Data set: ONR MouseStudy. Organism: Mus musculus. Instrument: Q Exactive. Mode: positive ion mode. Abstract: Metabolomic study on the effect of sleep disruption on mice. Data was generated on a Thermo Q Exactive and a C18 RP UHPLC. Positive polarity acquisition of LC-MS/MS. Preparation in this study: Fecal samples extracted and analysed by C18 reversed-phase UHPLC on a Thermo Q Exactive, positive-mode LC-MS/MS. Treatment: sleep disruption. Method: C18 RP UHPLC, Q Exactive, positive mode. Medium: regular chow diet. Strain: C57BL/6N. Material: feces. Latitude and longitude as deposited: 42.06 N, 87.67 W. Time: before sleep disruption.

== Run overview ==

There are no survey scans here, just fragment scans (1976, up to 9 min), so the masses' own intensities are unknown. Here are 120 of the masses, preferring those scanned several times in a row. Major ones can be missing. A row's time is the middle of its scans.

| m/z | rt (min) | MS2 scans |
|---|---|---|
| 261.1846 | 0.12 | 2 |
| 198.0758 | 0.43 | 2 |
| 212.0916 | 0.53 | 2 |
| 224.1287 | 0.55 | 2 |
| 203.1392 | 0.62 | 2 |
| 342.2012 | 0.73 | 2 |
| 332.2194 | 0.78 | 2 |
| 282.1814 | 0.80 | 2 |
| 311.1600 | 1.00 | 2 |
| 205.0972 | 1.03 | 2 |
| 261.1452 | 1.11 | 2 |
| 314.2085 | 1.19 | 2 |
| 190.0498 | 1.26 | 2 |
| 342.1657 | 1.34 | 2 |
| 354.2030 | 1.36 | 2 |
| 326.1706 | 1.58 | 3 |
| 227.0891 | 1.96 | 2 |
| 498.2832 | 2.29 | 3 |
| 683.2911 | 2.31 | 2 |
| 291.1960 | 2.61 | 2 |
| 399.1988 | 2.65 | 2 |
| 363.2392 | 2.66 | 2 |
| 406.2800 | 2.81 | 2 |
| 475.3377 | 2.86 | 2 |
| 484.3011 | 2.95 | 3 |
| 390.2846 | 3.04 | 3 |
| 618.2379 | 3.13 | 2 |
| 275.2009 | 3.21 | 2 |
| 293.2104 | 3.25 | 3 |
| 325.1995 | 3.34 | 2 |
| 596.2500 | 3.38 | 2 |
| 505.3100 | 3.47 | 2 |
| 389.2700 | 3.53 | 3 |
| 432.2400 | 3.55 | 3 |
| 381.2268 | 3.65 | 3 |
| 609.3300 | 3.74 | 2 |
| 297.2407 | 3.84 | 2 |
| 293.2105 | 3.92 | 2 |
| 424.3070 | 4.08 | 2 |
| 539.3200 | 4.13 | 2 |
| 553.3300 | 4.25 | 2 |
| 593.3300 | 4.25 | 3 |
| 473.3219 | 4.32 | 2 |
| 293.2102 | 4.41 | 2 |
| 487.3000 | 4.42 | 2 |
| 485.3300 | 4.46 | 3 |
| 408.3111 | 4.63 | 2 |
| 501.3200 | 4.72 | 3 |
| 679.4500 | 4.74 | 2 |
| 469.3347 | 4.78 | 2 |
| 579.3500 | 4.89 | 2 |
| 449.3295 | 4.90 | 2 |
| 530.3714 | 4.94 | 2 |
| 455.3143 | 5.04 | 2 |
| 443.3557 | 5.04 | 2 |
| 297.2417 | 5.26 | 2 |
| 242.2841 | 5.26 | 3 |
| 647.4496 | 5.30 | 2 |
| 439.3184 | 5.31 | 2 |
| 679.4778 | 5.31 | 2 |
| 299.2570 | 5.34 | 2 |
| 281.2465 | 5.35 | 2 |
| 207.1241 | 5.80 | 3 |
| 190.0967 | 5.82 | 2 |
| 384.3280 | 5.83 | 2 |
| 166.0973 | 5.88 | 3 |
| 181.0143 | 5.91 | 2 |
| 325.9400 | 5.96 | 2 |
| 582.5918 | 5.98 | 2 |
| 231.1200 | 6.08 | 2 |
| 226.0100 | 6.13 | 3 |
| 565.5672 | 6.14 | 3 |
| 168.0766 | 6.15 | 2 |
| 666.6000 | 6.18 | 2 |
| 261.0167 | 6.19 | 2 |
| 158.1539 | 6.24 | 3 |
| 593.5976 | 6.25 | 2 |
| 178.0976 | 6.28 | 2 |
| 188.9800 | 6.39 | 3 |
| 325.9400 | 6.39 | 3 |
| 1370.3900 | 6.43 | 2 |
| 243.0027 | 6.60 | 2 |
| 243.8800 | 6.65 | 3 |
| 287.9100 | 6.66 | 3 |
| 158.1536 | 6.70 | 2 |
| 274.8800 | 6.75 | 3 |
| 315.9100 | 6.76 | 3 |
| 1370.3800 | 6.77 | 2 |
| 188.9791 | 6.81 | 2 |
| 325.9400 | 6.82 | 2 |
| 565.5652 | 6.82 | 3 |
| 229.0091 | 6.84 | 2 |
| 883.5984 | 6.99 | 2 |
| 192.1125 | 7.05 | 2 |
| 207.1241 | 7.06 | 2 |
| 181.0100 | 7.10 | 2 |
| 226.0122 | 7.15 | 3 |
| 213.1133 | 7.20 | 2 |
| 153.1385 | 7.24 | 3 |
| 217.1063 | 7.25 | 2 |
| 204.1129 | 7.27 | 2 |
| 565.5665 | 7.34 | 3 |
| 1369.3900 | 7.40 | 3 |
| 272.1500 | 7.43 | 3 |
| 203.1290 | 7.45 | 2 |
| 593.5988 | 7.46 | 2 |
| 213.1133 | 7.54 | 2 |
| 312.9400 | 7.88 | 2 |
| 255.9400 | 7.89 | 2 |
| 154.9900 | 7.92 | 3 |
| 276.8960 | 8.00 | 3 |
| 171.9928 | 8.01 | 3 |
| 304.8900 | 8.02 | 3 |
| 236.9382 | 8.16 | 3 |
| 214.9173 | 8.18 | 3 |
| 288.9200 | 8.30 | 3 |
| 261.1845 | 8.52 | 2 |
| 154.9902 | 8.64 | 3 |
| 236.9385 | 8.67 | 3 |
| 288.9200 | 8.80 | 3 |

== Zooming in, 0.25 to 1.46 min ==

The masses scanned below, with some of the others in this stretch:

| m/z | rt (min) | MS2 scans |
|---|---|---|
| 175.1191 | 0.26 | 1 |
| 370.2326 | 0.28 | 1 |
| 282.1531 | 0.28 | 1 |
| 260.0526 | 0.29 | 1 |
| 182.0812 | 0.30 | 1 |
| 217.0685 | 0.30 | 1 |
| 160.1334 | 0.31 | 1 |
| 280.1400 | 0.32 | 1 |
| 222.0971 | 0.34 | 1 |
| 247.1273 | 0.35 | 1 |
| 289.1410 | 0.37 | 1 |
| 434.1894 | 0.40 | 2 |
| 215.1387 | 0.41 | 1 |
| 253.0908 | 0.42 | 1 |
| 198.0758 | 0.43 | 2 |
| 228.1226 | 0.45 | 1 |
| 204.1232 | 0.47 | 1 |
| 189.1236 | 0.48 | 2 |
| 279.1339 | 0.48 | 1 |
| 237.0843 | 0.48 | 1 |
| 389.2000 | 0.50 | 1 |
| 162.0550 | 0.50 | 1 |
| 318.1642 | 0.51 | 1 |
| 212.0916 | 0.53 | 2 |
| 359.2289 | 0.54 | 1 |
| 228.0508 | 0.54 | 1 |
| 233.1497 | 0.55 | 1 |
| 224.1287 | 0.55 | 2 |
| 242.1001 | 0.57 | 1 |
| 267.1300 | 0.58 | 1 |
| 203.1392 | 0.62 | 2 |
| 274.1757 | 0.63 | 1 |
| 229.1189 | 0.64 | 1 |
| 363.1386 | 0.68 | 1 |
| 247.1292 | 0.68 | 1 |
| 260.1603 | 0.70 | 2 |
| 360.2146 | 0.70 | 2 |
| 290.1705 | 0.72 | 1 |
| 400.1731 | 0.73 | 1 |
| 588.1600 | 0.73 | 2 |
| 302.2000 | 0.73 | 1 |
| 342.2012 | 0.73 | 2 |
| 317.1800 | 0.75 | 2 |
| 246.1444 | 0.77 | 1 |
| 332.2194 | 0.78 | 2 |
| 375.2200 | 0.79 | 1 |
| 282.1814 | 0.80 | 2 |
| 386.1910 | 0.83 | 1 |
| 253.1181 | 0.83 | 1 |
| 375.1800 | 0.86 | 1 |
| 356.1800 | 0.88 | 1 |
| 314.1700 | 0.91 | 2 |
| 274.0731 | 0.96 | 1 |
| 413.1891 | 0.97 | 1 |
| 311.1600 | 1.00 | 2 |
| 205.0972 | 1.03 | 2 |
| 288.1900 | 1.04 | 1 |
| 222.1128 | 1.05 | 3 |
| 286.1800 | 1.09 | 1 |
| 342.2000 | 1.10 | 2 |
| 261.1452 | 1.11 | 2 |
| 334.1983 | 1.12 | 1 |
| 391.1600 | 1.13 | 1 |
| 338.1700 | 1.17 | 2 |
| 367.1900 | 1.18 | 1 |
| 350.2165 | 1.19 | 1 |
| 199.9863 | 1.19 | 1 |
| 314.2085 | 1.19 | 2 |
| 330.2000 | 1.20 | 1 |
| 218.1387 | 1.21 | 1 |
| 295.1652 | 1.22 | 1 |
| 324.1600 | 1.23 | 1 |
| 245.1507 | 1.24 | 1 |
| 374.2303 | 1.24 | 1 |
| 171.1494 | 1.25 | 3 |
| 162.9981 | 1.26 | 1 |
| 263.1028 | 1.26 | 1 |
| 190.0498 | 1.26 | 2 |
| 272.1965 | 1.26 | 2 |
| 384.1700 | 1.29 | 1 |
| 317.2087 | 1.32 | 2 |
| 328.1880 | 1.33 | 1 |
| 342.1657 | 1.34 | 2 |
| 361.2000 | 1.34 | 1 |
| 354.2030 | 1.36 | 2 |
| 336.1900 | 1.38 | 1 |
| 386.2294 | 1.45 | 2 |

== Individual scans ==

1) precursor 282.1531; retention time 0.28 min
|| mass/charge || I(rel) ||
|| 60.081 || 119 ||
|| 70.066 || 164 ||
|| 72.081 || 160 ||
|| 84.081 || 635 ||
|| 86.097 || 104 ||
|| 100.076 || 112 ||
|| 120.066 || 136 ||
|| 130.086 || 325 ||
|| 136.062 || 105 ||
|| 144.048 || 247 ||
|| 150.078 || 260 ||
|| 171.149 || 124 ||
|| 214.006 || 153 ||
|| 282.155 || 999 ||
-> Best ion formula, uncertain: C11H24NO7+. Another ion of the same compound would help confirm this.
Assigned peaks:
- 60.081 C3H10N+
- 70.066 C4H8N+
- 72.081 C4H10N+
- 84.081 C5H10N+ (C6H14O7 lost)
- 86.097 C5H12N+ (C6H12O7 lost)
- 100.076 C5H10NO+ (C6H14O6 lost)
- 120.066 C4H10NO3+ (C7H14O4 lost)
- 130.086 C6H12NO2+ (C5H12O5 lost)
- 282.155 C11H24NO7+ (precursor)

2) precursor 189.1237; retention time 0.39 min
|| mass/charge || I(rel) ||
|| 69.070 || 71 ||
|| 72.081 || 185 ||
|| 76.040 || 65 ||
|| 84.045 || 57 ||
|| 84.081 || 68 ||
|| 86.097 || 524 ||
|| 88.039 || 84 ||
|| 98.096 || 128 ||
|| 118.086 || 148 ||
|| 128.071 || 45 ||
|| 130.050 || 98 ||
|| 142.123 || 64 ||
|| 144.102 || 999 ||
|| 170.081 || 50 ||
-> Ion C8H17N2O3+, likely [M+H]+ of C8H16N2O3; structure open. Class: Carboxylic acids and derivatives.
Structure candidates for C8H16N2O3 [M+H]+, most likely first:
- Ala-Val, CC(N)C(=O)NC(C(=O)O)C(C)C, p=0.14
- 2-(3-aminopropanoylamino)-3-methylbutanoic acid, CC(C)C(NC(=O)CCN)C(=O)O, p=0.04
- not listed, p=0.82
Assigned peaks:
- 69.070 C5H9+ (C3H8N2O3 lost)
- 72.081 C4H10N+ (C4H7NO3 lost)
- 76.040 C2H6NO2+ (C6H11NO lost)
- 84.045 C4H6NO+ (C4H11NO2 lost)
- 84.081 C5H10N+ (C3H7NO3 lost)
- 86.097 C5H12N+ (C3H5NO3 lost)
- 88.039 C3H6NO2+ (C5H11NO lost)
- 98.096 C6H12N+ (C2H5NO3 lost)
- 118.086 C5H12NO2+ (C3H5NO lost)
- 128.071 C6H10NO2+ (C2H7NO lost)
- 130.050 C5H8NO3+ (C3H9N lost)
- 144.102 C7H14NO2+ (CH3NO lost)

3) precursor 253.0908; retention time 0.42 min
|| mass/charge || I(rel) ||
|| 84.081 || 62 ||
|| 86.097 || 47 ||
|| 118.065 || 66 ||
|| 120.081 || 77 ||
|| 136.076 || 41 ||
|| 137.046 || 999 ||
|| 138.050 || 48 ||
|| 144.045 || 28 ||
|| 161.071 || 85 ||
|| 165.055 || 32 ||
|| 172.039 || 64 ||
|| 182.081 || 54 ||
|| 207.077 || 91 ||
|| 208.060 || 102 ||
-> Tentatively Deoxyinosine, O=c1[nH]cnc2c1ncn2C1CC(O)C(CO)O1 or a related isomer (C10H12N4O4, [M+H]+).
Structure candidates for C10H12N4O4 [M+H]+, most likely first:
- Deoxyinosine, O=c1[nH]cnc2c1ncn2C1CC(O)C(CO)O1, p=0.38
- 1-[4-hydroxy-5-(hydroxymethyl)oxolan-2-yl]-7H-purin-6-one, O=c1c2[nH]cnc2ncn1C1CC(O)C(CO)O1, p=0.03
- not listed, p=0.59
Assigned peaks:
- 84.081 C5H10N+ (C5H3N3O4 lost)
- 118.065 C8H8N+ (C2H5N3O4 lost)
- 120.081 C8H10N+ (C2H3N3O4 lost)
- 136.076 C8H10NO+ (C2H3N3O3 lost)
- 137.046 C5H5N4O+ (C5H8O3 lost)
- 161.071 C9H9N2O+ (CH4N2O3 lost)
- 182.081 C9H12NO3+ (CHN3O lost)

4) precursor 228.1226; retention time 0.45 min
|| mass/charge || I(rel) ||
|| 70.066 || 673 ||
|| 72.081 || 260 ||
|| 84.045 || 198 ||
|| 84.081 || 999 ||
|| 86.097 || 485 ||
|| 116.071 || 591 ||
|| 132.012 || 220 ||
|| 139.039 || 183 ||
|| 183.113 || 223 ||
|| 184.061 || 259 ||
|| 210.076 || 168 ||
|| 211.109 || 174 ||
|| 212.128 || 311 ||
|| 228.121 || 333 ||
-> Ion C11H18NO4+, likely [M+H]+ of C11H17NO4; structure open.
Structure candidates for C11H17NO4 [M+H]+, most likely first:
- CCC(C)C(NC(=O)C=CC(C)=O)C(=O)O (in silico), p=0.12
- CC(=O)C=CC(=O)NC(CC(C)C)C(=O)O (in silico), p=0.03
- not listed, p=0.85
Assigned peaks:
- 70.066 C4H8N+ (C7H10O4 lost)
- 72.081 C4H10N+ (C7H8O4 lost)
- 84.045 C4H6NO+ (C7H12O3 lost)
- 84.081 C5H10N+ (C6H8O4 lost)
- 86.097 C5H12N+ (C6H6O4 lost)
- 116.071 C5H10NO2+ (C6H8O2 lost)
- 139.039 C7H7O3+ (C4H11NO lost)
- 184.061 C8H10NO4+ (C3H8 lost)
- 228.121 C11H18NO4+ (precursor)

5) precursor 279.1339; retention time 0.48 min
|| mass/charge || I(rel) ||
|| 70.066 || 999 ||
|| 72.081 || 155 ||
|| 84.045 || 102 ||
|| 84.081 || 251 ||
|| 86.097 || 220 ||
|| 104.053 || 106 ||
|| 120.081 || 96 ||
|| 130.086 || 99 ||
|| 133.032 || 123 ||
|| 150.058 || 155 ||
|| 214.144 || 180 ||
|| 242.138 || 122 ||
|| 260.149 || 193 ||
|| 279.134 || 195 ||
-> Tentatively prolyltyrosine, O=C(O)C(Cc1ccc(O)cc1)NC(=O)C1CCCN1 or a related isomer (C14H18N2O4, [M+H]+). Class: Carboxylic acids and derivatives.
Assigned peaks:
- 70.066 C4H8N+
- 72.081 C4H10N+
- 84.045 C4H6NO+ (C10H13NO3 lost)
- 84.081 C5H10N+ (C9H9NO4 lost)
- 86.097 C5H12N+ (C9H7NO4 lost)
- 120.081 C8H10N+ (C6H9NO4 lost)
- 130.086 C6H12NO2+ (C8H7NO2 lost)
- 279.134 C14H19N2O4+ (precursor)

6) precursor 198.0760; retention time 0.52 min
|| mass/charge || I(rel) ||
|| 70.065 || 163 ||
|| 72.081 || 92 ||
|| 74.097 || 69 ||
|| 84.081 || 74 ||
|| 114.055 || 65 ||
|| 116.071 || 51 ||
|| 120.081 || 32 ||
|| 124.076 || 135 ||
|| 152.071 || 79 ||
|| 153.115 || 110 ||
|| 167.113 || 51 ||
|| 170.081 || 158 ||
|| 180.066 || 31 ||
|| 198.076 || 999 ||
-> Ion formula C9H12NO4+; adduct and structure open. Class: Carboxylic acids and derivatives.
Assigned peaks:
- 70.065 C4H8N+ (C5H4O4 lost)
- 84.081 C5H10N+ (C4H2O4 lost)
- 114.055 C5H8NO2+ (C4H4O2 lost)
- 116.071 C5H10NO2+ (C4H2O2 lost)
- 120.081 C8H10N+ (CH2O4 lost)
- 124.076 C7H10NO+ (C2H2O3 lost)
- 152.071 C8H10NO2+ (CH2O2 lost)
- 170.081 C8H12NO3+ (CO lost)
- 180.066 C9H10NO3+ (H2O lost)
- 198.076 C9H12NO4+ (precursor)

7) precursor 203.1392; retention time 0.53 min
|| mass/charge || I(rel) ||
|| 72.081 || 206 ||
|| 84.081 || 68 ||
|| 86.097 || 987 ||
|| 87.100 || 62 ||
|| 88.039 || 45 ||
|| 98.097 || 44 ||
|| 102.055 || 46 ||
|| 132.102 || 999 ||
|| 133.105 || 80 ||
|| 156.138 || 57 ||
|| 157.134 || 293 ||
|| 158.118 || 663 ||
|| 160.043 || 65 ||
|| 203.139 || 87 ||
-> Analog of Gly-Ile (CCC(C)C(NC(=O)CN)C(=O)O); mass difference +14.0157, +CH2. Ion C9H19N2O3+, neutral C9H18N2O3. Treat the relationship as a lead only.
Assigned peaks:
- 72.081 C4H10N+ (C5H9NO3 lost)
- 84.081 C5H10N+ (C4H9NO3 lost)
- 86.097 C5H12N+ (C4H7NO3 lost)
- 88.039 C3H6NO2+ (C6H13NO lost)
- 98.097 C6H12N+ (C3H7NO3 lost)
- 102.055 C4H8NO2+ (C5H11NO lost)
- 132.102 C6H14NO2+ (C3H5NO lost)
- 157.134 C8H17N2O+ (CH2O2 lost)
- 158.118 C8H16NO2+ (CH3NO lost)
- 203.139 C9H19N2O3+ (precursor)

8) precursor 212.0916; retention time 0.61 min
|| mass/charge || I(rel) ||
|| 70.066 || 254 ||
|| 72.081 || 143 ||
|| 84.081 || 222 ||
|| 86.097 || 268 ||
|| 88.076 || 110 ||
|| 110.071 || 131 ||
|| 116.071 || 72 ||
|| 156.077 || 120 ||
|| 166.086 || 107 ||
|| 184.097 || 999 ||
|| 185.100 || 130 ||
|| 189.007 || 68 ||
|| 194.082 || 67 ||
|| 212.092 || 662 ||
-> Ion formula C10H14NO4+; adduct and structure open.
Assigned peaks:
- 70.066 C4H8N+ (C6H6O4 lost)
- 72.081 C4H10N+ (C6H4O4 lost)
- 84.081 C5H10N+ (C5H4O4 lost)
- 88.076 C4H10NO+ (C6H4O3 lost)
- 116.071 C5H10NO2+ (C5H4O2 lost)
- 166.086 C9H12NO2+ (CH2O2 lost)
- 184.097 C9H14NO3+ (CO lost)
- 194.082 C10H12NO3+ (H2O lost)
- 212.092 C10H14NO4+ (precursor)

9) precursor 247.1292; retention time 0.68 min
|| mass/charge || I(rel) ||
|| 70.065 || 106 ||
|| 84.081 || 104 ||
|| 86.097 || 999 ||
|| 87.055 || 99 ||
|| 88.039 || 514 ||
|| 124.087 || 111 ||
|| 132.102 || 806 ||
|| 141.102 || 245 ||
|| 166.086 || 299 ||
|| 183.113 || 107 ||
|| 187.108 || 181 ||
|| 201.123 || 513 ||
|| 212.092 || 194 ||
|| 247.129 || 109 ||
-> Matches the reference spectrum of aspartylleucine. Formula C10H18N2O5, ion [M+H]+, structure CC(C)CC(NC(=O)C(N)CC(=O)O)C(=O)O. A positional isomer or stereoisomer could give the same spectrum.
Assigned peaks:
- 70.065 C4H8N+ (C6H11NO5 lost)
- 84.081 C5H10N+ (C5H9NO5 lost)
- 86.097 C5H12N+ (C5H7NO5 lost)
- 87.055 C3H7N2O+ (C7H12O4 lost)
- 88.039 C3H6NO2+ (C7H13NO3 lost)
- 132.102 C6H14NO2+ (C4H5NO3 lost)
- 141.102 C7H13N2O+ (C3H6O4 lost)
- 166.086 C9H12NO2+
- 183.113 C9H15N2O2+ (CH2O2 + H2O lost)
- 187.108 C8H15N2O3+ (C2H4O2 lost)
- 201.123 C9H17N2O3+ (CH2O2 lost)
- 212.092 C10H14NO4+ (H2O + NH3 lost)
- 247.129 C10H19N2O5+ (precursor)

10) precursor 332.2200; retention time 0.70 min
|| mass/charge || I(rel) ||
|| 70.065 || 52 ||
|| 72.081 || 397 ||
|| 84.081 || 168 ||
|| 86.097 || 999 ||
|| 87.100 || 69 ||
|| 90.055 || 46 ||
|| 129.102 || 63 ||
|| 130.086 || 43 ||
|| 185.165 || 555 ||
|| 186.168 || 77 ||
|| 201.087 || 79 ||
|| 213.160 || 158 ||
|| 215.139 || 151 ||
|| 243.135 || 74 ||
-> Ion C15H30N3O5+, likely [M+H]+ of C15H29N3O5; structure open.
Structure candidates for C15H29N3O5 [M+H]+, most likely first:
- Leu-Val-Thr, CC(C)CC(N)C(=O)NC(C(=O)NC(C(=O)O)C(C)O)C(C)C, p=0.09
- Ile-Val-Thr, CCC(C)C(N)C(=O)NC(C(=O)NC(C(=O)O)C(C)O)C(C)C, p=0.03
- not listed, p=0.88
Assigned peaks:
- 70.065 C4H8N+
- 72.081 C4H10N+
- 84.081 C5H10N+
- 86.097 C5H12N+
- 90.055 C3H8NO2+
- 129.102 C6H13N2O+
- 130.086 C6H12NO2+
- 185.165 C10H21N2O+ (C5H9NO4 lost)
- 201.087 C8H13N2O4+ (C7H17NO lost)
- 213.160 C11H21N2O2+ (C4H9NO3 lost)
- 215.139 C10H19N2O3+ (C5H11NO2 lost)
- 243.135 C11H19N2O4+ (C4H11NO lost)

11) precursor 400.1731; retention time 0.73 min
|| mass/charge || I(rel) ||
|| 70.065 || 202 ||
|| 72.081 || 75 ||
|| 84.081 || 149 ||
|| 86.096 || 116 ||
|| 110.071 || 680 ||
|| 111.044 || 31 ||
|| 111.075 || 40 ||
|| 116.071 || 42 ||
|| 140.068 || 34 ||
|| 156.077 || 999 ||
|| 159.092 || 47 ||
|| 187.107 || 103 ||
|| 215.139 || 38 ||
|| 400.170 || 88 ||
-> Best ion formula, uncertain: C17H26N3O8+. Another ion of the same compound would help confirm this.
Assigned peaks:
- 70.065 C4H8N+
- 72.081 C4H10N+
- 84.081 C5H10N+
- 86.096 C5H12N+
- 110.071 C5H8N3+
- 116.071 C5H10NO2+
- 156.077 C6H10N3O2+
- 159.092 C10H11N2+
- 187.107 C8H15N2O3+
- 400.170 C17H26N3O8+ (precursor)

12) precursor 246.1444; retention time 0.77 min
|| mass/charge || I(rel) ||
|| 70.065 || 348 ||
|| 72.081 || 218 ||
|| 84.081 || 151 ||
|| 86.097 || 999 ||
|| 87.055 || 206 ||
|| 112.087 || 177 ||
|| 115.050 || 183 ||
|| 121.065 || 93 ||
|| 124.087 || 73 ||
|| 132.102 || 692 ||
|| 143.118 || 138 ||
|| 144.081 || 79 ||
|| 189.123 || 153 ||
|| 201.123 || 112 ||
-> Tentatively Gly-Gly-Leu, CC(C)CC(NC(=O)CNC(=O)CN)C(=O)O or a related isomer (C10H19N3O4, [M+H]+).
Structure candidates for C10H19N3O4 [M+H]+, most likely first:
- Gly-Gly-Leu, CC(C)CC(NC(=O)CNC(=O)CN)C(=O)O, p=0.39
- Gly-Gly-Ile, CCC(C)C(NC(=O)CNC(=O)CN)C(=O)O, p=0.06
- not listed, p=0.55
Assigned peaks:
- 70.065 C4H8N+ (C6H12N2O4 lost)
- 72.081 C4H10N+ (C6H10N2O4 lost)
- 84.081 C5H10N+ (C5H10N2O4 lost)
- 86.097 C5H12N+ (C5H8N2O4 lost)
- 87.055 C3H7N2O+ (C7H13NO3 lost)
- 112.087 C5H10N3+ (C5H10O4 lost)
- 115.050 C4H7N2O2+ (C6H13NO2 lost)
- 121.065 C8H9O+
- 124.087 C6H10N3+ (C4H10O4 lost)
- 132.102 C6H14NO2+ (C4H6N2O2 lost)
- 143.118 C7H15N2O+ (C3H5NO3 lost)
- 189.123 C8H17N2O3+ (C2H3NO lost)
- 201.123 C9H17N2O3+ (CH3NO lost)

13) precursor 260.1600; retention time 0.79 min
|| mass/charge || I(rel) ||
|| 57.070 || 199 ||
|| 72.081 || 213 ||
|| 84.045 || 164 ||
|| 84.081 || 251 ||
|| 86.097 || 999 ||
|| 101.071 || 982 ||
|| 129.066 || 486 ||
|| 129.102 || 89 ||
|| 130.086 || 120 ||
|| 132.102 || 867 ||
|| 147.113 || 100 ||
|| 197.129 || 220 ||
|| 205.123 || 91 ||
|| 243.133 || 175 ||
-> Ion C11H22N3O4+, likely [M+H]+ of C11H21N3O4; structure open.
Assigned peaks:
- 57.070 C4H9+
- 72.081 C4H10N+ (C7H12N2O4 lost)
- 84.045 C4H6NO+ (C7H16N2O3 lost)
- 84.081 C5H10N+ (C6H12N2O4 lost)
- 86.097 C5H12N+ (C6H10N2O4 lost)
- 101.071 C4H9N2O+ (C7H13NO3 lost)
- 129.066 C5H9N2O2+ (C6H13NO2 lost)
- 129.102 C6H13N2O+ (C5H9NO3 lost)
- 130.086 C6H12NO2+ (C5H10N2O2 lost)
- 132.102 C6H14NO2+ (C5H8N2O2 lost)
- 147.113 C6H15N2O2+ (C5H7NO2 lost)
- 197.129 C10H17N2O2+ (CH5NO2 lost)
- 243.133 C11H19N2O4+ (NH3 lost)

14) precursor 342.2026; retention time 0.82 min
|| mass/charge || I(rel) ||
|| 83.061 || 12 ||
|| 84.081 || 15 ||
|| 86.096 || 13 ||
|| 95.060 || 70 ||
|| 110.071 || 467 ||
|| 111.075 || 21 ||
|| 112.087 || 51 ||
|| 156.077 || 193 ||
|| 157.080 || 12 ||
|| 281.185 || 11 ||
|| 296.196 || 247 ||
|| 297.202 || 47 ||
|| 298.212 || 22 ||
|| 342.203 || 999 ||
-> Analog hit: a known compound | CCCCCCCCC(=O)NC(Cc1c[nH]cn1)C(=O)O | [M+H]+ | delta +46.0055 | +CH2O2. Likely C16H27N3O5, observed as [M+H]+. The formula is firmer than the structure.
Assigned peaks:
- 83.061 C4H7N2+
- 84.081 C5H10N+
- 86.096 C5H12N+
- 95.060 C5H7N2+
- 110.071 C5H8N3+
- 112.087 C5H10N3+
- 156.077 C6H10N3O2+ (C10H18O3 lost)
- 281.185 C15H25N2O3+ (CH3NO2 lost)
- 296.196 C15H26N3O3+ (CH2O2 lost)
- 298.212 C15H28N3O3+ (CO2 lost)
- 342.203 C16H28N3O5+ (precursor)

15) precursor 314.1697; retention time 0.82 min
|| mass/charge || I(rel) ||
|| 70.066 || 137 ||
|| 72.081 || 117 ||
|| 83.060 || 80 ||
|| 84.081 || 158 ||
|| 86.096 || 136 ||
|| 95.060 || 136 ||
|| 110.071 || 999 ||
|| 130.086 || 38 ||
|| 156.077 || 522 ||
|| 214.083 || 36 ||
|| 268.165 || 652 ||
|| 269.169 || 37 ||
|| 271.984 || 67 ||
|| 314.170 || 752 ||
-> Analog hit: C4:0 N-Acyl Histidine | CCCC(=O)NC(Cc1c[nH]cn1)C(=O)O | [M+H]+ | delta +88.0524 | +C4H8O2. So [M+H]+ of C14H23N3O5. Treat the relationship as a lead only.
Assigned peaks:
- 83.060 C4H7N2+
- 95.060 C5H7N2+
- 110.071 C5H8N3+
- 156.077 C6H10N3O2+ (C8H14O3 lost)
- 268.165 C13H22N3O3+ (CH2O2 lost)
- 314.170 C14H24N3O5+ (precursor)

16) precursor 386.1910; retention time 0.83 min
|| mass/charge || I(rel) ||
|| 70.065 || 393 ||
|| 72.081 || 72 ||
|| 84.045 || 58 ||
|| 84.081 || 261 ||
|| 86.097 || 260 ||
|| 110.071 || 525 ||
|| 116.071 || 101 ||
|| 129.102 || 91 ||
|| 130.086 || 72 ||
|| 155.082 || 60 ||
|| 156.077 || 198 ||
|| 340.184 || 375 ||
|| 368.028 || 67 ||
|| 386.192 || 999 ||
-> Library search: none. Ranked ion formulas (unconfirmed): C17H28N3O7+, score 0.66; C21H28N3O2S+, score 0.14. If right, neutral C17H27N3O7, [M+H]+. If C17H28N3O7+: assigned product ions: 340.184 C16H26N3O5+, 156.077 C6H10N3O2+, 155.082 C7H11N2O2+, 130.086 C6H12NO2+, 129.102 C6H13N2O+, 116.071 C5H10NO2+, 110.071 C5H8N3+, 86.097 C5H12N+, 84.081 C5H10N+, 84.045 C4H6NO+, 72.081 C4H10N+, 70.065 C4H8N+. Losses from the precursor: CH2O2 to 340.184.

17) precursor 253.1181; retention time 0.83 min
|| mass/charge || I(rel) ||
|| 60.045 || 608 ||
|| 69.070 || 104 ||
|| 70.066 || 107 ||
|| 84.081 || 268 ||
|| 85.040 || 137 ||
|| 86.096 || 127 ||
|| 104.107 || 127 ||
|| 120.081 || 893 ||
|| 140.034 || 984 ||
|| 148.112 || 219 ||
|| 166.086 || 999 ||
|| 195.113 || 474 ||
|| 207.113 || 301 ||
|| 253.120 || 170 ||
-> Tentative: Ser-phe (C12H16N2O4, [M+H]+), NC(CO)C(=O)NC(Cc1ccccc1)C(=O)O, or a close isomer.
Assigned peaks:
- 60.045 C2H6NO+ (C10H11NO3 lost)
- 69.070 C5H9+ (C7H8N2O4 lost)
- 70.066 C4H8N+ (C8H9NO4 lost)
- 84.081 C5H10N+ (C7H7NO4 lost)
- 86.096 C5H12N+ (C7H5NO4 lost)
- 120.081 C8H10N+ (C4H7NO4 lost)
- 166.086 C9H12NO2+ (C3H5NO2 lost)
- 195.113 C10H15N2O2+ (C2H2O2 lost)
- 207.113 C11H15N2O2+ (CH2O2 lost)
- 253.120 C12H17N2O4+ (precursor)

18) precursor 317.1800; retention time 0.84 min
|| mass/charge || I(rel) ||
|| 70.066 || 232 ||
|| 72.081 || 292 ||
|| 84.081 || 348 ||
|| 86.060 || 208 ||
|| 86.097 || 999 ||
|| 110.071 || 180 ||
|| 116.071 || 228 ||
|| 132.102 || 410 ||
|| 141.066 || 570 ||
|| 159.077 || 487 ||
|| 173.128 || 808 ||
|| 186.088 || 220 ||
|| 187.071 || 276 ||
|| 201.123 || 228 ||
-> Ion C13H25N4O5+, likely [M+H]+ of C13H24N4O5; structure open.
Structure candidates for C13H24N4O5 [M+H]+, most likely first:
- Gln-Gly-Leu, CC(C)CC(NC(=O)CNC(=O)C(N)CCC(N)=O)C(=O)O, p=0.05
- Gln-Gly-Ile, CCC(C)C(NC(=O)CNC(=O)C(N)CCC(N)=O)C(=O)O, p=0.05
- not listed, p=0.90
Assigned peaks:
- 70.066 C4H8N+
- 72.081 C4H10N+
- 84.081 C5H10N+
- 86.060 C4H8NO+
- 86.097 C5H12N+
- 110.071 C5H8N3+
- 116.071 C5H10NO2+
- 132.102 C6H14NO2+ (C7H11N3O3 lost)
- 141.066 C6H9N2O2+ (C7H16N2O3 lost)
- 159.077 C6H11N2O3+ (C7H14N2O2 lost)
- 173.128 C8H17N2O2+ (C5H8N2O3 lost)
- 186.088 C7H12N3O3+ (C6H13NO2 lost)
- 187.071 C7H11N2O4+ (C6H14N2O lost)
- 201.123 C9H17N2O3+ (C4H8N2O2 lost)

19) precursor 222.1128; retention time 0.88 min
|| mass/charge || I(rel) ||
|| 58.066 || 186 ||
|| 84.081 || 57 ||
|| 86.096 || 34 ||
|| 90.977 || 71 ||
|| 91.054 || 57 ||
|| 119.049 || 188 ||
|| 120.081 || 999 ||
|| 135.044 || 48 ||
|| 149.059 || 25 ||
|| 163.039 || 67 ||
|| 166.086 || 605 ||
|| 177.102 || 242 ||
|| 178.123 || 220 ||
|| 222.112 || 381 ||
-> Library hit: N(C(=O)CC)C(Cc1ccccc1)C(=O)O; C12H15NO3; [M+H]+.
Assigned peaks:
- 58.066 C3H8N+ (C9H8O3 lost)
- 84.081 C5H10N+ (C7H6O3 lost)
- 86.096 C5H12N+ (C7H4O3 lost)
- 91.054 C7H7+ benzyl/tropylium
- 119.049 C8H7O+ (C4H9NO2 lost)
- 120.081 C8H10N+ phenylalanine immonium
- 135.044 C8H7O2+ (C4H9NO lost)
- 149.059 C9H9O2+ (piece *C(Cc1ccccc1)C(=O)O)
- 163.039 C9H7O3+ (C3H9N lost)
- 166.086 C9H12NO2+ (piece *NC(Cc1ccccc1)C(=O)O)
- 178.123 C11H16NO+ (CO2 lost)
- 222.112 C12H16NO3+ (precursor)

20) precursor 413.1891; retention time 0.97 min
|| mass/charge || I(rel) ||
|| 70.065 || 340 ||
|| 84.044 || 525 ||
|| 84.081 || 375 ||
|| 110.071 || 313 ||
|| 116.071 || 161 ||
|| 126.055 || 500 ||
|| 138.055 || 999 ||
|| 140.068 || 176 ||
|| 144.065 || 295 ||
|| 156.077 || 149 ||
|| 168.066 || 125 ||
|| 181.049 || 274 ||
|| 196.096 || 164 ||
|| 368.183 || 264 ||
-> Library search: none. No formula scored well. By mass alone: 144.065 C6H10NO3+, 116.071 C5H10NO2+, 84.081 C5H10N+, 84.044 C4H6NO+, 70.065 C4H8N+.

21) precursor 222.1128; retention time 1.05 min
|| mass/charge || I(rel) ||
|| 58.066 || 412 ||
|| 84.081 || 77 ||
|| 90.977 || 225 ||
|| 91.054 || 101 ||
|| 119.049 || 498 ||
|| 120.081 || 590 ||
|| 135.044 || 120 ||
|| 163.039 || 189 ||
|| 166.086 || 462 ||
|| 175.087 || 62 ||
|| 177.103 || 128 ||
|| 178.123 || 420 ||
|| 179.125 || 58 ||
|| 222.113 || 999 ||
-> Ion C12H16NO3+, likely [M+H]+ of C12H15NO3; structure open.
Assigned peaks:
- 58.066 C3H8N+ (C9H8O3 lost)
- 84.081 C5H10N+ (C7H6O3 lost)
- 91.054 C7H7+ (C5H9NO3 lost)
- 119.049 C8H7O+ (C4H9NO2 lost)
- 120.081 C8H10N+ (C4H6O3 lost)
- 135.044 C8H7O2+ (C4H9NO lost)
- 163.039 C9H7O3+ (C3H9N lost)
- 166.086 C9H12NO2+ (C3H4O lost)
- 178.123 C11H16NO+ (CO2 lost)
- 222.113 C12H16NO3+ (precursor)

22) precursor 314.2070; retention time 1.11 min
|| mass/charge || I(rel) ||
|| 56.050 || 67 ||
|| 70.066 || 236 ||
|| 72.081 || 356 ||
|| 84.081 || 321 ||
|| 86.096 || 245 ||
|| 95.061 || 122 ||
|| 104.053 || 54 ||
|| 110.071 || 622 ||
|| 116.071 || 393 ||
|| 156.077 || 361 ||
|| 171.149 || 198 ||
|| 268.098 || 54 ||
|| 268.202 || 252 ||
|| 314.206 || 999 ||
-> Ion C15H28N3O4+, likely [M+H]+ of C15H27N3O4; structure open.
Structure candidates for C15H27N3O4 [M+H]+, most likely first:
- Val-Val-Pro, CC(C)C(N)C(=O)NC(C(=O)N1CCCC1C(=O)O)C(C)C, p=0.16
- not listed, p=0.84
Assigned peaks:
- 56.050 C3H6N+
- 70.066 C4H8N+
- 72.081 C4H10N+
- 84.081 C5H10N+
- 86.096 C5H12N+
- 95.061 C5H7N2+
- 110.071 C5H8N3+
- 116.071 C5H10NO2+ (C10H18N2O2 lost)
- 156.077 C6H10N3O2+ (C9H18O2 lost)
- 171.149 C9H19N2O+ (C6H9NO3 lost)
- 268.202 C14H26N3O2+ (CH2O2 lost)
- 314.206 C15H28N3O4+ (precursor)

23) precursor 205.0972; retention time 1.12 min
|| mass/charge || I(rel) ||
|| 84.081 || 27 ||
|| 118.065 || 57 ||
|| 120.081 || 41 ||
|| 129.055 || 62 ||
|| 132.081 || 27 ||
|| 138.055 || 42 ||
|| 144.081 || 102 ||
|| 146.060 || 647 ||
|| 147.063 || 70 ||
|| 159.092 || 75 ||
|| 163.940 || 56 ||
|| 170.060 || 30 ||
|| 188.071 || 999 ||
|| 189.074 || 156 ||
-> C11H12N2O2, seen as [M+H]+. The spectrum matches Tryptophan, C(c1c[nH]c2ccccc12)C(N)C(=O)O (MSI level 2). The spectrum does not separate it from O=C(O)CNCc1c[nH]c2ccccc12.
Assigned peaks:
- 118.065 C8H8N+ (C3H5NO2 lost)
- 132.081 C9H10N+ (C2H3NO2 lost)
- 144.081 C10H10N+ (CH3NO2 lost)
- 146.060 C9H8NO+ (C2H5NO lost)
- 159.092 C10H11N2+ (CH2O2 lost)
- 170.060 C11H8NO+ (H2O + NH3 lost)
- 188.071 C11H10NO2+ (NH3 lost)

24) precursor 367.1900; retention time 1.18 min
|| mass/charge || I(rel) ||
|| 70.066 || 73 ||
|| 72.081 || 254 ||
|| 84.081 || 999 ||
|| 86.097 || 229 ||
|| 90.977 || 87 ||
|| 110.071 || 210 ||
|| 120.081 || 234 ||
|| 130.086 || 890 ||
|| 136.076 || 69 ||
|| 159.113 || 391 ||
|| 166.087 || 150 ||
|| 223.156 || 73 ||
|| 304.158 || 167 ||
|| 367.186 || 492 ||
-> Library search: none. Ranked ion formulas (unconfirmed): C15H31N2O6S+, score 0.11. By mass alone: 120.081 C8H10N+, 86.097 C5H12N+, 84.081 C5H10N+, 72.081 C4H10N+, 70.066 C4H8N+.

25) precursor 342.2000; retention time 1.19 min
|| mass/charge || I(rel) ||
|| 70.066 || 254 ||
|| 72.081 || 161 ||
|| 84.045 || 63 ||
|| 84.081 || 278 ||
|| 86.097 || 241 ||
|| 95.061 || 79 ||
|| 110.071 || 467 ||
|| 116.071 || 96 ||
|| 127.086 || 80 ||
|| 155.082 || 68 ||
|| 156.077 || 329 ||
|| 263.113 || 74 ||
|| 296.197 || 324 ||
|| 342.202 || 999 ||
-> Best ion formula, uncertain: C16H28N3O5+. A better scan would help confirm this.
Assigned peaks:
- 70.066 C4H8N+
- 72.081 C4H10N+
- 84.045 C4H6NO+
- 84.081 C5H10N+
- 86.097 C5H12N+
- 95.061 C5H7N2+
- 110.071 C5H8N3+
- 116.071 C5H10NO2+
- 127.086 C6H11N2O+
- 155.082 C7H11N2O2+ (C9H17NO3 lost)
- 156.077 C6H10N3O2+ (C10H18O3 lost)
- 296.197 C15H26N3O3+ (CH2O2 lost)
- 342.202 C16H28N3O5+ (precursor)

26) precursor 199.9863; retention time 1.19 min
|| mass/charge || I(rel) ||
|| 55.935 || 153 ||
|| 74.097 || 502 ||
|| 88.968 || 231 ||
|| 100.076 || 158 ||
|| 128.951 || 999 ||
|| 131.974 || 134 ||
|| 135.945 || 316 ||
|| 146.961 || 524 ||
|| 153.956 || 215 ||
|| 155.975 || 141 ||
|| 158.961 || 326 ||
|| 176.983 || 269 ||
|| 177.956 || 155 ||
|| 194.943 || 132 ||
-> Reads as iron adduct ion (FeC5H8N2O3+).

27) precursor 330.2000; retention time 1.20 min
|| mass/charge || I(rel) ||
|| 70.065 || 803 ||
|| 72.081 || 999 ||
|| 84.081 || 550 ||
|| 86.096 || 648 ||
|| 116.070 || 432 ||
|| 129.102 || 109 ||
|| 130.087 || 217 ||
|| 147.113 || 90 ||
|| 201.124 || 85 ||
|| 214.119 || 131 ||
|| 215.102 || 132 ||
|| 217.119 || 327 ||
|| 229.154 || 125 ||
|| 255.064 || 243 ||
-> Best ion formula, uncertain: C15H28N3O5+.
Assigned peaks:
- 70.065 C4H8N+
- 72.081 C4H10N+
- 84.081 C5H10N+
- 86.096 C5H12N+
- 116.070 C5H10NO2+
- 129.102 C6H13N2O+
- 130.087 C6H12NO2+
- 147.113 C6H15N2O2+ (C9H13NO3 lost)
- 201.124 C9H17N2O3+ (C6H11NO2 lost)
- 214.119 C9H16N3O3+ (C6H12O2 lost)
- 215.102 C9H15N2O4+ (C6H13NO lost)
- 217.119 C9H17N2O4+ (C6H11NO lost)
- 229.154 C11H21N2O3+ (C4H7NO2 lost)

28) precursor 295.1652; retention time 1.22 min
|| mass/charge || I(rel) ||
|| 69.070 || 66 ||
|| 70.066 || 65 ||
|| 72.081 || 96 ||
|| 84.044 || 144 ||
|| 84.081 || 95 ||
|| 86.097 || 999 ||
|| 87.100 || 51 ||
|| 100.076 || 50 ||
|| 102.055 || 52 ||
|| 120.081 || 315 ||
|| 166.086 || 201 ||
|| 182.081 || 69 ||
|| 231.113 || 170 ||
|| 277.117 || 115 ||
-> Tentatively H-Leu-Tyr-OH, CC(C)CC(N)C(=O)NC(Cc1ccc(O)cc1)C(=O)O or a related isomer (C15H22N2O4, [M+H]+). Class: Carboxylic acids and derivatives.
Assigned peaks:
- 69.070 C5H9+
- 70.066 C4H8N+
- 72.081 C4H10N+
- 84.044 C4H6NO+
- 84.081 C5H10N+
- 86.097 C5H12N+
- 100.076 C5H10NO+ (C10H13NO3 lost)
- 102.055 C4H8NO2+ (C11H15NO2 lost)
- 120.081 C8H10N+ (C7H13NO4 lost)
- 166.086 C9H12NO2+ (C6H11NO2 lost)
- 182.081 C9H12NO3+ (C6H11NO lost)
- 231.113 C13H15N2O2+

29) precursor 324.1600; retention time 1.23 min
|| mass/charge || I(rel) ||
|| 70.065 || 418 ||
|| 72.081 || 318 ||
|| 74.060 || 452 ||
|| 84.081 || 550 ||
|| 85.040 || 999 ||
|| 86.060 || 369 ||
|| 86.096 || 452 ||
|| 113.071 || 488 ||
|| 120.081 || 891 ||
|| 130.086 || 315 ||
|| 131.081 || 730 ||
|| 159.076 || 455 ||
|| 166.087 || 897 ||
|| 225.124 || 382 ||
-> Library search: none. No formula scored well. By mass alone: 159.076 C6H11N2O3+, 120.081 C8H10N+, 113.071 C5H9N2O+, 86.096 C5H12N+, 86.060 C4H8NO+, 85.040 C3H5N2O+, 84.081 C5H10N+, 74.060 C3H8NO+, 72.081 C4H10N+, 70.065 C4H8N+.

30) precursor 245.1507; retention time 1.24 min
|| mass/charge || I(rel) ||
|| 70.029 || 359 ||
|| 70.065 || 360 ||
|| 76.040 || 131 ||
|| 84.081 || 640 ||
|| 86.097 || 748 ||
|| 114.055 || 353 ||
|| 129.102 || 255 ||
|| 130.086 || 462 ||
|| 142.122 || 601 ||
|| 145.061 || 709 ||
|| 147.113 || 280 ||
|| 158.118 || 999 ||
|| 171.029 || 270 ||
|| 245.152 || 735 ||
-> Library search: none. Ranked ion formulas (unconfirmed): C11H21N2O4+, score 0.12. By mass alone: 114.055 C5H8NO2+, 86.097 C5H12N+, 84.081 C5H10N+, 76.040 C2H6NO2+, 70.065 C4H8N+, 70.029 C3H4NO+.

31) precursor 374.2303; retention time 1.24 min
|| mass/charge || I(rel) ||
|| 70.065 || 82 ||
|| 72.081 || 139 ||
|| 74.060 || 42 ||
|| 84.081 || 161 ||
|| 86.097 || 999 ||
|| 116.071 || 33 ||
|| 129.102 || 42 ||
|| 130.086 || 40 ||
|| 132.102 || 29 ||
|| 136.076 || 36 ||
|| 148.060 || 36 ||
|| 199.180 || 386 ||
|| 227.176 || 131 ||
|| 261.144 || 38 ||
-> Tentatively Ile-Ile-Glu, CCC(C)C(N)C(=O)NC(C(=O)NC(CCC(=O)O)C(=O)O)C(C)CC or a related isomer (C17H31N3O6, [M+H]+).
Structure candidates for C17H31N3O6 [M+H]+, most likely first:
- Ile-Ile-Glu, CCC(C)C(N)C(=O)NC(C(=O)NC(CCC(=O)O)C(=O)O)C(C)CC, p=0.16
- Leu-Leu-Glu, CC(C)CC(N)C(=O)NC(CC(C)C)C(=O)NC(CCC(=O)O)C(=O)O, p=0.10
- Ile-Leu-Glu, CCC(C)C(N)C(=O)NC(CC(C)C)C(=O)NC(CCC(=O)O)C(=O)O, p=0.07
- Leu-Ile-Glu, CCC(C)C(NC(=O)C(N)CC(C)C)C(=O)NC(CCC(=O)O)C(=O)O, p=0.05
- not listed, p=0.62
Assigned peaks:
- 70.065 C4H8N+
- 72.081 C4H10N+
- 74.060 C3H8NO+
- 84.081 C5H10N+
- 86.097 C5H12N+
- 129.102 C6H13N2O+
- 199.180 C11H23N2O+ (C6H9NO5 lost)
- 227.176 C12H23N2O2+ (C5H9NO4 lost)

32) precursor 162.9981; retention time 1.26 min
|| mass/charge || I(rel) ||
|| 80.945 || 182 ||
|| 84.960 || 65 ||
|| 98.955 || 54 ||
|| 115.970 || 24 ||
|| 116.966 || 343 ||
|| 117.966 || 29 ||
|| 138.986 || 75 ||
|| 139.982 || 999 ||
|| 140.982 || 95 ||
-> Likely inorganic or metal-containing ion.

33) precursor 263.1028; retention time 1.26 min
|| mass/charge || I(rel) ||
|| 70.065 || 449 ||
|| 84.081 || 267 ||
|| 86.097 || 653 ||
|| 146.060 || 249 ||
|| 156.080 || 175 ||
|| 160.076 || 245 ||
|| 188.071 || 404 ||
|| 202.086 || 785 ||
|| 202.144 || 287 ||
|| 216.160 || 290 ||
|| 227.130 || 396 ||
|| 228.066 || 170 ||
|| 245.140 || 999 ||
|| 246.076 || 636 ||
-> Ion C13H15N2O4+, likely [M+H]+ of C13H14N2O4; structure open.
Assigned peaks:
- 70.065 C4H8N+ (C9H7NO4 lost)
- 84.081 C5H10N+ (C8H5NO4 lost)
- 146.060 C9H8NO+ (C4H7NO3 lost)
- 156.080 C11H10N+ (C2H5NO4 lost)
- 160.076 C10H10NO+ (C3H5NO3 lost)
- 188.071 C11H10NO2+ (C2H5NO2 lost)
- 202.086 C12H12NO2+ (CH3NO2 lost)
- 228.066 C13H10NO3+ (H2O + NH3 lost)
- 246.076 C13H12NO4+ (NH3 lost)

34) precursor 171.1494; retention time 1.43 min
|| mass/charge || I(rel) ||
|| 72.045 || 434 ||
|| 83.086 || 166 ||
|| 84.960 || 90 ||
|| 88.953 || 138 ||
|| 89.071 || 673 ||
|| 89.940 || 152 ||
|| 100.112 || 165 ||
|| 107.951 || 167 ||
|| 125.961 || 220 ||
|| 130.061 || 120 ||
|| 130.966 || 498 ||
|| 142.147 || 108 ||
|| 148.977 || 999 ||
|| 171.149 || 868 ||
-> Best ion formula, uncertain: C9H19N2O+.

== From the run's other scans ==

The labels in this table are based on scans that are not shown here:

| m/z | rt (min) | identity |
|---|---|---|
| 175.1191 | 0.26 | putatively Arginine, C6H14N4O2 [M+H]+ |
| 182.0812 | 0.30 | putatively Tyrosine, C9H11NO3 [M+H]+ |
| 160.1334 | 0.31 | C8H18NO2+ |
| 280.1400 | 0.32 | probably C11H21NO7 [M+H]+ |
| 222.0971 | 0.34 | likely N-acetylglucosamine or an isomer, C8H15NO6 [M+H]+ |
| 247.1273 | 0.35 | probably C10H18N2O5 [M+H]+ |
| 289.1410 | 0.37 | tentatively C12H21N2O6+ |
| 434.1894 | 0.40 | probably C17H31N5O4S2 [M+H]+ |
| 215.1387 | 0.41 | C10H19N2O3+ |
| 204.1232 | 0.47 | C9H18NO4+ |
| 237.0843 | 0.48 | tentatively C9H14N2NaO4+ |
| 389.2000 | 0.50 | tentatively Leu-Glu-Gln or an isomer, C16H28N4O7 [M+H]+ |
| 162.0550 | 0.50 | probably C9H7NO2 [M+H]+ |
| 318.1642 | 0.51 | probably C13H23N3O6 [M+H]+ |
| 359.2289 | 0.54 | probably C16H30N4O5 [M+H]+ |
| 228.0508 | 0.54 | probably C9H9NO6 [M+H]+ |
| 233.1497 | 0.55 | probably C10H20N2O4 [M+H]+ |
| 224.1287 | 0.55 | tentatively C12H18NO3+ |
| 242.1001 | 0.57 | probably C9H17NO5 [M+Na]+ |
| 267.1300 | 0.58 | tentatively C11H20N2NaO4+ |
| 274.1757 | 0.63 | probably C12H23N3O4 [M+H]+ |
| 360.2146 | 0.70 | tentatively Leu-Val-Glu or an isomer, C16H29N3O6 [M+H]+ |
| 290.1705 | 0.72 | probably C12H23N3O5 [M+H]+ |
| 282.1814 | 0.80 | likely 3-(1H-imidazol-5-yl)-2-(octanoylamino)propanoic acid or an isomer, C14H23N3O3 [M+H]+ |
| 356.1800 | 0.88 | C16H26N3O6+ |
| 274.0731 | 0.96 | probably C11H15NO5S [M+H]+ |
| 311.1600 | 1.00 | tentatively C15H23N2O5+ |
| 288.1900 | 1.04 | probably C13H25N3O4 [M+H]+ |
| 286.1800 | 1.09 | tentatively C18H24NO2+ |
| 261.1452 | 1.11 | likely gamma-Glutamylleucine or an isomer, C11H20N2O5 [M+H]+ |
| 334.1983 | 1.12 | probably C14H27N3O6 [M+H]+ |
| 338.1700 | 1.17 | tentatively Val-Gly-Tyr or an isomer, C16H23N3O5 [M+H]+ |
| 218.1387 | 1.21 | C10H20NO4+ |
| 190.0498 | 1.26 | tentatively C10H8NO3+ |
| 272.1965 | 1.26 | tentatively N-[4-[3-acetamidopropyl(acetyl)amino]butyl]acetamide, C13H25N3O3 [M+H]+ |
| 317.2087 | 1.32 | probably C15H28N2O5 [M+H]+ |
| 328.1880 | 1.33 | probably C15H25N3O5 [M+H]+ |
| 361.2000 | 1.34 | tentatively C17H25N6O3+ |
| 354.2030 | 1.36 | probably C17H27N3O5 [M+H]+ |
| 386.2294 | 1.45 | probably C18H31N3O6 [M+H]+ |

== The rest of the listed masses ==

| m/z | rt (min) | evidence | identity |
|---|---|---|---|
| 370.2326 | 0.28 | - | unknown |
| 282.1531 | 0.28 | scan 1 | tentatively C11H24NO7+ |
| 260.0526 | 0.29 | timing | probably [M+K]+ of the molecule that gives 222.0971 (likely N-acetylglucosamine or an isomer) |
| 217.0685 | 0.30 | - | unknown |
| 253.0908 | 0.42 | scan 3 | tentatively Deoxyinosine or an isomer, C10H12N4O4 [M+H]+ |
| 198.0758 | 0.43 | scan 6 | C9H12NO4+ |
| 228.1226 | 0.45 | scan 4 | probably C11H17NO4 [M+H]+ |
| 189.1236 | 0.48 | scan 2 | probably C8H16N2O3 [M+H]+ |
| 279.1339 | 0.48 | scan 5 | tentatively prolyltyrosine or an isomer, C14H18N2O4 [M+H]+ |
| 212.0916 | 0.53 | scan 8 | C10H14NO4+ |
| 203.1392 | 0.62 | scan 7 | C9H19N2O3+ |
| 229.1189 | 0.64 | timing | probably [M+H-H2O]+ of the molecule that gives 247.1292 (putatively aspartylleucine or an isomer) |
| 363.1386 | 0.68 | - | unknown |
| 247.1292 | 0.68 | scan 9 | putatively aspartylleucine or an isomer, C10H18N2O5 [M+H]+ |
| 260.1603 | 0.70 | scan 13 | probably C11H21N3O4 [M+H]+ |
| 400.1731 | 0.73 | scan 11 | tentatively C17H26N3O8+ |
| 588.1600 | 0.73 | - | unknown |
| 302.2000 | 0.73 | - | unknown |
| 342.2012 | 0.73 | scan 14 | probably C16H27N3O5 [M+H]+ |
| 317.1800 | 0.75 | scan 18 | probably C13H24N4O5 [M+H]+ |
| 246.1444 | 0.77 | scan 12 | tentatively Gly-Gly-Leu or an isomer, C10H19N3O4 [M+H]+ |
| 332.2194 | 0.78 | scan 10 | probably C15H29N3O5 [M+H]+ |
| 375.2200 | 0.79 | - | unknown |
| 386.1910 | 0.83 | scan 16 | unknown |
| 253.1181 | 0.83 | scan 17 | tentatively Ser-phe or an isomer, C12H16N2O4 [M+H]+ |
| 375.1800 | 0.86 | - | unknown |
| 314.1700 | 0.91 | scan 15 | probably C14H23N3O5 [M+H]+ |
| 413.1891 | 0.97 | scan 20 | unknown |
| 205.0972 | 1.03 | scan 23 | putatively Tryptophan or an isomer, C11H12N2O2 [M+H]+ |
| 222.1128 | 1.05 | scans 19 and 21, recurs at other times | putatively CCC(=O)NC(Cc1ccccc1)C(=O)O, C12H15NO3 [M+H]+ (perhaps background, or a peak's tail) |
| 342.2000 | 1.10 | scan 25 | tentatively C16H28N3O5+ |
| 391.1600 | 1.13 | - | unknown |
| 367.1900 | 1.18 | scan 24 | unknown |
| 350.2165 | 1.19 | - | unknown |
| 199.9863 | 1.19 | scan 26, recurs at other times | probably an iron adduct ion (perhaps background, or a peak's tail) |
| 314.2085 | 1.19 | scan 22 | probably C15H27N3O4 [M+H]+ |
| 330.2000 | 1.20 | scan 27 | tentatively C15H28N3O5+ |
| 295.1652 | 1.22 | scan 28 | tentatively H-Leu-Tyr-OH or an isomer, C15H22N2O4 [M+H]+ |
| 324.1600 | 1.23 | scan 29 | unknown |
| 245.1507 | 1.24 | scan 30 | unknown |
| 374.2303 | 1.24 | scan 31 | tentatively Ile-Ile-Glu or an isomer, C17H31N3O6 [M+H]+ |
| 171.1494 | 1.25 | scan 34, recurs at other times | tentatively C9H19N2O+ (perhaps background, or a peak's tail) |
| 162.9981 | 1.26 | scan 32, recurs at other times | probably an inorganic or metal-containing ion (perhaps background, or a peak's tail) |
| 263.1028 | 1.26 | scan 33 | probably C13H14N2O4 [M+H]+ |
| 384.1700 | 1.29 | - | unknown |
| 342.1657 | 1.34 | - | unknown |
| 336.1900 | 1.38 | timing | probably [M+H-H2O]+ of the molecule that gives 354.2030 (C17H27N3O5) |

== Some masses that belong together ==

- At 0.34 min, 2 masses probably come from one molecule, likely N-acetylglucosamine or an isomer (C8H15NO6): 222.0971 [M+H]+ and 260.0526 [M+K]+.
- At 0.68 min, 2 masses probably come from one molecule, putatively aspartylleucine or an isomer (C10H18N2O5): 247.1292 [M+H]+ and 229.1189 [M+H-H2O]+.
- At 1.36 min, 2 masses probably come from one molecule, C17H27N3O5: 354.2030 [M+H]+ and 336.1900 [M+H-H2O]+.